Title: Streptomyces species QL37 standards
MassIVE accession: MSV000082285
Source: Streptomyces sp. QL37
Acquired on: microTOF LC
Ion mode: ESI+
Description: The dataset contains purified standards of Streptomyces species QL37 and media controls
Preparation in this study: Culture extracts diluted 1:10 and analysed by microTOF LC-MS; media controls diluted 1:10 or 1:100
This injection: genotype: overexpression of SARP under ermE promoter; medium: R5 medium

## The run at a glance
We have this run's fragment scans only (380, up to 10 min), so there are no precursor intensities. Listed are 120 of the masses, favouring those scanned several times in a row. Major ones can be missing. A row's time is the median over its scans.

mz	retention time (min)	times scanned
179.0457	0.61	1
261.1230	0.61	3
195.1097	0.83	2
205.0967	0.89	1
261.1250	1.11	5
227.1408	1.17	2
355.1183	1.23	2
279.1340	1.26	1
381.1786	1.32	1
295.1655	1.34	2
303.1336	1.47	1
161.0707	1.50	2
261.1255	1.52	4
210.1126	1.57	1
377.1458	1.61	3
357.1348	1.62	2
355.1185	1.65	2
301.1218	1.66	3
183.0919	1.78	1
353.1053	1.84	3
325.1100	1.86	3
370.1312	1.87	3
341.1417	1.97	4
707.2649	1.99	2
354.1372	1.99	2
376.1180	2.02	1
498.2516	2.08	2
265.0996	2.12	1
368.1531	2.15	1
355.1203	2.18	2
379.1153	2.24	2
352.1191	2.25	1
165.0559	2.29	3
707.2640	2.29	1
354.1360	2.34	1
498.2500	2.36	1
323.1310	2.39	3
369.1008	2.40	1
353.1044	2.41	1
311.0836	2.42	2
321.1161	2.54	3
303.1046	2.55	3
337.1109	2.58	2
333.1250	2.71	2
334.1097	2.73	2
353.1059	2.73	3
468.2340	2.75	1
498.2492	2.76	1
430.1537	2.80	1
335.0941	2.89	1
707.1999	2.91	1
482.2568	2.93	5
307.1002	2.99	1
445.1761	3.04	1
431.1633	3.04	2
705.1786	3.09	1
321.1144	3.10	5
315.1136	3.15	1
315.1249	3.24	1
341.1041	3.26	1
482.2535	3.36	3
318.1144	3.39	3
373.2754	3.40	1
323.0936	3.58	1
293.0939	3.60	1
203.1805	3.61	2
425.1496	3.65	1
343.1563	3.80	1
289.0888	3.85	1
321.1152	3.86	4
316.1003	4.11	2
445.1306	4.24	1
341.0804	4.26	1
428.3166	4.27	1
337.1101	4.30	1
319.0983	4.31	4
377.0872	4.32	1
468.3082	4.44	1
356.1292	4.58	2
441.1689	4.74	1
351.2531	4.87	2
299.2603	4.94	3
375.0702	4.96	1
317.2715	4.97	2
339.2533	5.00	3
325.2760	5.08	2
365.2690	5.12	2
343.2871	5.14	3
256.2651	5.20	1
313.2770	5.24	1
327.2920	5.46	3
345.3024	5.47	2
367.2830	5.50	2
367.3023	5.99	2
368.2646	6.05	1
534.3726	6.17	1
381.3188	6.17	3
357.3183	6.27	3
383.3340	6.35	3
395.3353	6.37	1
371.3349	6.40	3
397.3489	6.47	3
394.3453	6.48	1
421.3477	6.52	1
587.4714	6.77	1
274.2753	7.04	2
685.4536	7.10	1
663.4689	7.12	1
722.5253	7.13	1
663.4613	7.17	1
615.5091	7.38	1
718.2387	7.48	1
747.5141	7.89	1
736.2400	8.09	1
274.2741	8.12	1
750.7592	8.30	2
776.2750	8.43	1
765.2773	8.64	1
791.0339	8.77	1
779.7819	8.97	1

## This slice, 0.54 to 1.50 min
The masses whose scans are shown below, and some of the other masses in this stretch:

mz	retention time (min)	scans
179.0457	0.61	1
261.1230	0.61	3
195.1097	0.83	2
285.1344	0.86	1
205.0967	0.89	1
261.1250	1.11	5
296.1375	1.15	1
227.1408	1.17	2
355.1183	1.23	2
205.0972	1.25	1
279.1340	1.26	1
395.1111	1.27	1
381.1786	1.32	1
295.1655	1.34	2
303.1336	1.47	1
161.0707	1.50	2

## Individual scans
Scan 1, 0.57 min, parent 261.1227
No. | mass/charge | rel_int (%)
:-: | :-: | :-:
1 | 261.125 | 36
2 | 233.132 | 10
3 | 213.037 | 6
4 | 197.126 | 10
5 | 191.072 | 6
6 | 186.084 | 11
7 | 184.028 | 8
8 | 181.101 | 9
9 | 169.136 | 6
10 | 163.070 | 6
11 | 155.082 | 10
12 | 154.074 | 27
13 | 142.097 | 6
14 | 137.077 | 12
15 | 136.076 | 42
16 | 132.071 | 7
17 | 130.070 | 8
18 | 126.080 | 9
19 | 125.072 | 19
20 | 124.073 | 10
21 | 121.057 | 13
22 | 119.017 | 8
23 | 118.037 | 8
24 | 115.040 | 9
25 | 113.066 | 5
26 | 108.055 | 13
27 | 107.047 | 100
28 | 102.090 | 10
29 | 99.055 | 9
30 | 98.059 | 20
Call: Ion formula probably C14H17N2O3+.

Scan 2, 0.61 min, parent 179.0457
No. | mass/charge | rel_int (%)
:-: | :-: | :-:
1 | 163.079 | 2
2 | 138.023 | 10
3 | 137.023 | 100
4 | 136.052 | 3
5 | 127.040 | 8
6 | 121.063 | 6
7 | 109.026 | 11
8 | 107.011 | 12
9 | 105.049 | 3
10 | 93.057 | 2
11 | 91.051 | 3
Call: Ion C8H7N2O3+, likely [M+H]+ of C8H6N2O3; structure open.
Annotated peaks: 109.026: C6H5O2+; 137.023: C7H5O3+

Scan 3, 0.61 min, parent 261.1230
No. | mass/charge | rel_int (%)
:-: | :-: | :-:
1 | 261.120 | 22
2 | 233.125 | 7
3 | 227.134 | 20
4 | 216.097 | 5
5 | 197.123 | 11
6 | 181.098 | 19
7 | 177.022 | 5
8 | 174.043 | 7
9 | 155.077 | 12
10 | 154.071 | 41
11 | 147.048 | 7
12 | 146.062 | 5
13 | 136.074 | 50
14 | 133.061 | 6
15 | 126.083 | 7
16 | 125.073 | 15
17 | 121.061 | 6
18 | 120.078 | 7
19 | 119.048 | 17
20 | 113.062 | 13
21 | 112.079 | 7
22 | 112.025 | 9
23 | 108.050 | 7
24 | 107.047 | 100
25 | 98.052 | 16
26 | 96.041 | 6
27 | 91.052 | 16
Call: [M+H]+ of C14H16N2O3; a weak lead is cyclo(tyrosyl-prolyl), O=C1NC(Cc2ccc(O)cc2)C(=O)N2CCCC12 or something close to it. Likely class: Carboxylic acids and derivatives.
Annotated peaks: 91.052: C2H7N2O2+; 107.047: C7H7O+; 119.048: C8H7O+; 121.061: C3H9N2O3+; 133.061: C4H9N2O3+; 136.074: C8H10NO+; 146.062: C9H8NO+; 181.098: C9H13N2O2+; 261.120: precursor

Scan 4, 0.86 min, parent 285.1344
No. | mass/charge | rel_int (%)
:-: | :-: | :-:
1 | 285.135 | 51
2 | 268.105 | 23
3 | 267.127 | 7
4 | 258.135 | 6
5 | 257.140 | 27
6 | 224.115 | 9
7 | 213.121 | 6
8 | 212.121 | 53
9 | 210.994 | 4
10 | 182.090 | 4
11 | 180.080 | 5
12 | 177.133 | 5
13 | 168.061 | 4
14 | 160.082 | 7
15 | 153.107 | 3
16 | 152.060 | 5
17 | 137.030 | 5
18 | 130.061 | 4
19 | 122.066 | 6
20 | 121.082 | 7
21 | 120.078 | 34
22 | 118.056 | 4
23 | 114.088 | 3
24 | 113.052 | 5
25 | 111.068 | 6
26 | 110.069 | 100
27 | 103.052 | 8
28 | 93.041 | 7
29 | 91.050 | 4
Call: The ion is C15H17N4O2+.

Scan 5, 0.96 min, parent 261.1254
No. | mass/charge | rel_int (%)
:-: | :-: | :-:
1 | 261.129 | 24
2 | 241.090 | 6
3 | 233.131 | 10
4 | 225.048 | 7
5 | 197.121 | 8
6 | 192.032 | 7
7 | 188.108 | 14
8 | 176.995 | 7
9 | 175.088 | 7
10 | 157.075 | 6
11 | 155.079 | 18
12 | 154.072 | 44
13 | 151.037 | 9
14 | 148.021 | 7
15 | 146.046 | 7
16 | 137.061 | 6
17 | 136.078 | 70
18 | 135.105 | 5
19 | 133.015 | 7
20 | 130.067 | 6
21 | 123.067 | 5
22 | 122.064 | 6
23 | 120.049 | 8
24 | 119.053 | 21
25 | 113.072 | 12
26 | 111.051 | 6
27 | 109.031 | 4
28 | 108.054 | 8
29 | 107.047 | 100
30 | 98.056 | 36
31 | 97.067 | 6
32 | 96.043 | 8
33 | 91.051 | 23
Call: [M+H]+ of C14H16N2O3; probably cyclo(tyrosyl-prolyl), O=C1NC(Cc2ccc(O)cc2)C(=O)N2CCCC12 or a near isomer.
Annotated peaks: 91.051: C2H7N2O2+; 96.043: C5H6NO+; 107.047: C7H7O+; 113.072: C5H9N2O+; 137.061: C8H9O2+; 151.037: C8H7O3+; 157.075: C10H9N2+; 175.088: C10H11N2O+; 188.108: C12H14NO+; 233.131: C13H17N2O2+

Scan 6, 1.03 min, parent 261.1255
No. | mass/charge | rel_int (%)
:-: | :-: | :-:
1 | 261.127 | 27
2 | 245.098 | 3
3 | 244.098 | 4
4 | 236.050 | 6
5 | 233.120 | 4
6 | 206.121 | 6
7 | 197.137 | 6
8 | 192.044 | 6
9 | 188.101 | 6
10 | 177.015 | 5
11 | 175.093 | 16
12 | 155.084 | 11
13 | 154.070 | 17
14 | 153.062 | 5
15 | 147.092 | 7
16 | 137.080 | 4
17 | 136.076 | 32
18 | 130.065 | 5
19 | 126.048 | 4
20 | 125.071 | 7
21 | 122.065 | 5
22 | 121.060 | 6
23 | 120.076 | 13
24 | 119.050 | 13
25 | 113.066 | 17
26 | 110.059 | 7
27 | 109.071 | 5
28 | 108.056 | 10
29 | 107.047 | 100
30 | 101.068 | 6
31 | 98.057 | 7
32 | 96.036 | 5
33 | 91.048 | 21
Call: [M+H]+ of C14H16N2O3; a weak lead is cyclo(tyrosyl-prolyl), O=C1NC(Cc2ccc(O)cc2)C(=O)N2CCCC12 or something close to it.
Annotated peaks: 91.048: C2H7N2O2+; 107.047: C7H7O+; 110.059: C6H8NO+; 119.050: C8H7O+; 121.060: C3H9N2O3+; 125.071: C6H9N2O+; 130.065: C9H8N+; 136.076: C8H10NO+; 147.092: C9H11N2+; 155.084: C12H11+; 244.098: C14H14NO3+

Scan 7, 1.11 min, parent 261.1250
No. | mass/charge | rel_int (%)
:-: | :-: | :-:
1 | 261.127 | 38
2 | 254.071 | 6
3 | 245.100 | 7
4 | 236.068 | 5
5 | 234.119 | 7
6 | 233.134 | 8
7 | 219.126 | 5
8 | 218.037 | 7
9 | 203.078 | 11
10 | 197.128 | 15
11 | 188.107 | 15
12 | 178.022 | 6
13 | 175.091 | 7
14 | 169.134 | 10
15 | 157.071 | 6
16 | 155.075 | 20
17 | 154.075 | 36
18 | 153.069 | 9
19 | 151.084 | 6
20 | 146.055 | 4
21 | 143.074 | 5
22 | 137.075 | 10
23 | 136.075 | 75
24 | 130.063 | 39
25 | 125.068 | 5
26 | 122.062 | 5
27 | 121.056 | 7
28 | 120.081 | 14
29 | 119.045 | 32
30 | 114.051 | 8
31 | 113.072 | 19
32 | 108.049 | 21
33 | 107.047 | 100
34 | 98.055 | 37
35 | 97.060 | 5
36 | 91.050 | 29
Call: [M+H]+ of C14H16N2O3; a weak lead is cyclo(tyrosyl-prolyl), O=C1NC(Cc2ccc(O)cc2)C(=O)N2CCCC12 or something close to it.
Annotated peaks: 91.050: C2H7N2O2+; 107.047: C2H7N2O3+; 113.072: C5H9N2O+; 119.045: C3H7N2O3+; 120.081: C8H10N+; 136.075: C8H10NO+; 153.069: C12H9+; 188.107: C12H14NO+

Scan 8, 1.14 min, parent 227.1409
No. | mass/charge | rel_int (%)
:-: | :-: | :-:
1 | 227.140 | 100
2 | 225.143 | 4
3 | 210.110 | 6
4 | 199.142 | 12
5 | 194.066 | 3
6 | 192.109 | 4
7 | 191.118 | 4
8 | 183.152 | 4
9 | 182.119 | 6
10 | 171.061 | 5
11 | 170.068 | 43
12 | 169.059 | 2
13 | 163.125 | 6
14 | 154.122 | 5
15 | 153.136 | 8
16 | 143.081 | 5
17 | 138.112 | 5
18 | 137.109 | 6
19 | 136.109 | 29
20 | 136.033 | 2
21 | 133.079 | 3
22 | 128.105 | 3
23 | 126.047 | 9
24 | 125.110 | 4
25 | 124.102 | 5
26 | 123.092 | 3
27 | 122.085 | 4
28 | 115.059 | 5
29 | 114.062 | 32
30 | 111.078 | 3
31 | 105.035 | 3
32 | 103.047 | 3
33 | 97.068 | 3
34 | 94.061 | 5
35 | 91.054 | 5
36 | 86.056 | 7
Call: Ion formula probably C11H19N2O3+. A better scan would help confirm this.

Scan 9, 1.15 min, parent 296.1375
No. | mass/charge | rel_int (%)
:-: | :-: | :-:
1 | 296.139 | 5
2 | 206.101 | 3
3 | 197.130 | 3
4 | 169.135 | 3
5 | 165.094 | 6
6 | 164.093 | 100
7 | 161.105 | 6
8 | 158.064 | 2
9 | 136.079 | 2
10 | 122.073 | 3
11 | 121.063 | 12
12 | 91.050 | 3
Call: Ion formula probably C12H18N5O4+.
Chance of each structure for C12H17N5O4 [M+H]+: N6,N6-Dimethyladenosine, CN(C)c1ncnc2c1ncn2C1OC(CO)C(O)C1O, p=14%; none of these, p=86%
Annotated peaks: 164.093: C7H10N5+

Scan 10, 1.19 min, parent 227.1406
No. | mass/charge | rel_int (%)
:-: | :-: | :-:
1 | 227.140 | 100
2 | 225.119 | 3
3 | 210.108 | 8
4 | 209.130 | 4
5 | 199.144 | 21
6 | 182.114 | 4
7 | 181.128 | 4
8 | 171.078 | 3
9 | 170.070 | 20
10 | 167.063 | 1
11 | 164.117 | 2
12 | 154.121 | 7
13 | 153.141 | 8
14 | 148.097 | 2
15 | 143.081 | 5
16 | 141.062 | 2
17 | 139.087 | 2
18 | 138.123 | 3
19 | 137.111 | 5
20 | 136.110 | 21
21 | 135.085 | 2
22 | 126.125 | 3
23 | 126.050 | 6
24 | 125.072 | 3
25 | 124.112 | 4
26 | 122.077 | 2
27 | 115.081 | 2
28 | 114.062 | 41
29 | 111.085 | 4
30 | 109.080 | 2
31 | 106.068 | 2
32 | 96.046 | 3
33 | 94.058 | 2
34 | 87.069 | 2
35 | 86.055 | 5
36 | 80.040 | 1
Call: Ion formula probably C11H19N2O3+. A better scan would help confirm this.

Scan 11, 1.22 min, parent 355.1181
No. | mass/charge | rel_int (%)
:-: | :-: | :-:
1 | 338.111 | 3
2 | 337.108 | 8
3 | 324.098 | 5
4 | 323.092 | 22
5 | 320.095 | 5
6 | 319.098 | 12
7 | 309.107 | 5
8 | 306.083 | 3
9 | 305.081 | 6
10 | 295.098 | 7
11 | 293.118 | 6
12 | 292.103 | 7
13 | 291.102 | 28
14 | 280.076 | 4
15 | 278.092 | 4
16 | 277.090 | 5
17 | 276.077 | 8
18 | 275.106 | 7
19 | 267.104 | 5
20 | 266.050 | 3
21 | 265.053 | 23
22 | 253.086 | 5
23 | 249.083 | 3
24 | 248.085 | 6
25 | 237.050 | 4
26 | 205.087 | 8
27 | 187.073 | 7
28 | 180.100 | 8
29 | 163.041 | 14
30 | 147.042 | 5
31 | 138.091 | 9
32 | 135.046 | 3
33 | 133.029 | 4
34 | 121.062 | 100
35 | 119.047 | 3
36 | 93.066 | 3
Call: Ion formula probably C20H19O6+. A better scan would help confirm this. Much of the strong signal is not assigned to this ion.

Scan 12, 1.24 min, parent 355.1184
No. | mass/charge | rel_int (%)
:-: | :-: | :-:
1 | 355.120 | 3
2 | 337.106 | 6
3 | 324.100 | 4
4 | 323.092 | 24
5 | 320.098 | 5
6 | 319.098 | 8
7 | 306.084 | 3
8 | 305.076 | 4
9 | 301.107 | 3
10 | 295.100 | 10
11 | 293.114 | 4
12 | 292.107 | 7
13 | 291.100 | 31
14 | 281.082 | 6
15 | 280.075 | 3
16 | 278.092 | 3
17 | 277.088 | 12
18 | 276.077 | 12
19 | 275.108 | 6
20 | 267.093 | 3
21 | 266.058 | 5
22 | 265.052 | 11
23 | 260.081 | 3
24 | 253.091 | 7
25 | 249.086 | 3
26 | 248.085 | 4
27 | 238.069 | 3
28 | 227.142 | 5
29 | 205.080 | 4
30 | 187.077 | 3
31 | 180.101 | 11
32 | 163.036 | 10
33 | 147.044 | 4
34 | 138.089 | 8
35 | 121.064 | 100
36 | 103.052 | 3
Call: Ion formula probably C20H19O6+. A better scan would help confirm this.
Chance of each structure for C20H18O6 [M+H]+: Viridiol, COC1C(O)c2coc3c2C(C)(c2ccc4c(c2C3=O)CCC4=O)C1O, p=10%; B-norviridiol lactone, COC1C(O)c2coc(=O)c3c2C(C)(c2ccc4c(c2-3)CCC4=O)C1O, p=3%; none of these, p=87%
Annotated peaks: 121.064: C8H9O+; 265.052: C16H9O4+; 275.108: C19H15O2+; 277.088: C18H13O3+; 281.082: C17H13O4+; 291.100: C19H15O3+; 295.100: C18H15O4+; 319.098: C20H15O4+; 323.092: C19H15O5+; 337.106: C20H17O5+; 355.120: precursor

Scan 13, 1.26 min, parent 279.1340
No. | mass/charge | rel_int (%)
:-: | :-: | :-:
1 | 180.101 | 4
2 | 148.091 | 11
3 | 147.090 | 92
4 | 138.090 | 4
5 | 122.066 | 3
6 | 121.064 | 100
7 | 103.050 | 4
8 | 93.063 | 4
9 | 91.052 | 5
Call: Ion formula probably C14H19N2O4+. A better scan would help confirm this.
Chance of each structure for C14H18N2O4 [M+H]+: alpha-ribazole, Cc1cc2ncn(C3OC(CO)C(O)C3O)c2cc1C, p=29%; none of these, p=71%
Annotated peaks: 91.052: C2H7N2O2+; 121.064: C8H9O+; 138.090: C8H12NO+; 147.090: C9H11N2+

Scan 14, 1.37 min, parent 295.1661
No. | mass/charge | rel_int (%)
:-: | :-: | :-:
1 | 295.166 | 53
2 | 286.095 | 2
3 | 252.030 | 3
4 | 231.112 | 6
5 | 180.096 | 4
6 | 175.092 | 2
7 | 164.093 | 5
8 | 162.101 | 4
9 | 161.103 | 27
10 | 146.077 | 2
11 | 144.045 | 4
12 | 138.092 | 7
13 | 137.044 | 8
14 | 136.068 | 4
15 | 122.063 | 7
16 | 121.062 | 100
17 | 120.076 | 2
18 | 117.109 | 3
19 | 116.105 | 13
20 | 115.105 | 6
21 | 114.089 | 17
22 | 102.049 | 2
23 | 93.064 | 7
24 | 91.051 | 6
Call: Ion formula probably C15H23N2O4+. This spectrum alone may not be enough to confirm it.
Chance of each structure for C15H22N2O4 [M+H]+: H-Leu-Tyr-OH, CC(C)CC(N)C(=O)NC(Cc1ccc(O)cc1)C(=O)O, p=16%; Ile-Tyr, CCC(C)C(N)C(=O)NC(Cc1ccc(O)cc1)C(=O)O, p=8%; none of these, p=76%
Annotated peaks: 91.051: C2H7N2O2+; 116.105: C6H14NO+; 121.062: C3H9N2O3+; 138.092: C8H12NO+; 164.093: C6H14NO4+; 231.112: C13H15N2O2+; 295.166: precursor

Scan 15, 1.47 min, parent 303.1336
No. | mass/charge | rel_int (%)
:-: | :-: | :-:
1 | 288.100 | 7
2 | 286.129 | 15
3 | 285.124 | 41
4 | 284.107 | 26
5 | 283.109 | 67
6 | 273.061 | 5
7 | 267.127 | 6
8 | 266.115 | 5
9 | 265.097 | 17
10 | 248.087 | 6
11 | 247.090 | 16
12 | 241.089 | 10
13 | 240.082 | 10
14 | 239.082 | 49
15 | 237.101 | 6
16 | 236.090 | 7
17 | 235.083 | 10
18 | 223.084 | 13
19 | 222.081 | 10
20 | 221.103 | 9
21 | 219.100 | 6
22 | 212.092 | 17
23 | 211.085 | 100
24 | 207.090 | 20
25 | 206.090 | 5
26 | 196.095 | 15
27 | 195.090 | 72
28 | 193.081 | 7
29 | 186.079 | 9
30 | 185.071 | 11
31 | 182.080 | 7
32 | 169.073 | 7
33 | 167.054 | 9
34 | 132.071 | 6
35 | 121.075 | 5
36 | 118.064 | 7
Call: Ion formula probably C16H19N2O4+.
Chance of each structure for C16H18N2O4 [M+H]+: Aspergillspin B, OCC(O)C(O)CC(O)c1nccc2c1[nH]c1ccccc12, p=40%; none of these, p=60%
Annotated peaks: 118.064: C8H8N+; 121.075: C7H9N2+; 182.080: C9H12NO3+; 185.071: C11H9N2O+; 207.090: C14H11N2+; 211.085: C13H11N2O+; 212.092: C10H14NO4+; 219.100: C13H15O3+; 236.090: C12H14NO4+; 237.101: C15H13N2O+; 239.082: C14H11N2O2+; 285.124: C16H17N2O3+

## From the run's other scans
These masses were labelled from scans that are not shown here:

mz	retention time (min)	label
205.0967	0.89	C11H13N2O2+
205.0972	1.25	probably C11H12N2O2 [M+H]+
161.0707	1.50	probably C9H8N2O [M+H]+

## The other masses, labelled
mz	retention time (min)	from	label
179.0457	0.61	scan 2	probably C8H6N2O3 [M+H]+
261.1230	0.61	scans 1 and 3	tentatively cyclo(tyrosyl-prolyl) or an isomer, C14H16N2O3 [M+H]+
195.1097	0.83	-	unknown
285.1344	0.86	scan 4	probably C15H17N4O2+
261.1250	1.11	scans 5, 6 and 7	likely cyclo(tyrosyl-prolyl) or an isomer, C14H16N2O3 [M+H]+
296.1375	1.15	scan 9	tentatively C12H18N5O4+
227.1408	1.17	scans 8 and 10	tentatively C11H19N2O3+
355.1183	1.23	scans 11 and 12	tentatively C20H19O6+ (the spectrum may be mixed)
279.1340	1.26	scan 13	tentatively C14H19N2O4+
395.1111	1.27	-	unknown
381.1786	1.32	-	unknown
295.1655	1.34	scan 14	tentatively C15H23N2O4+
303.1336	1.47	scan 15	tentatively C16H19N2O4+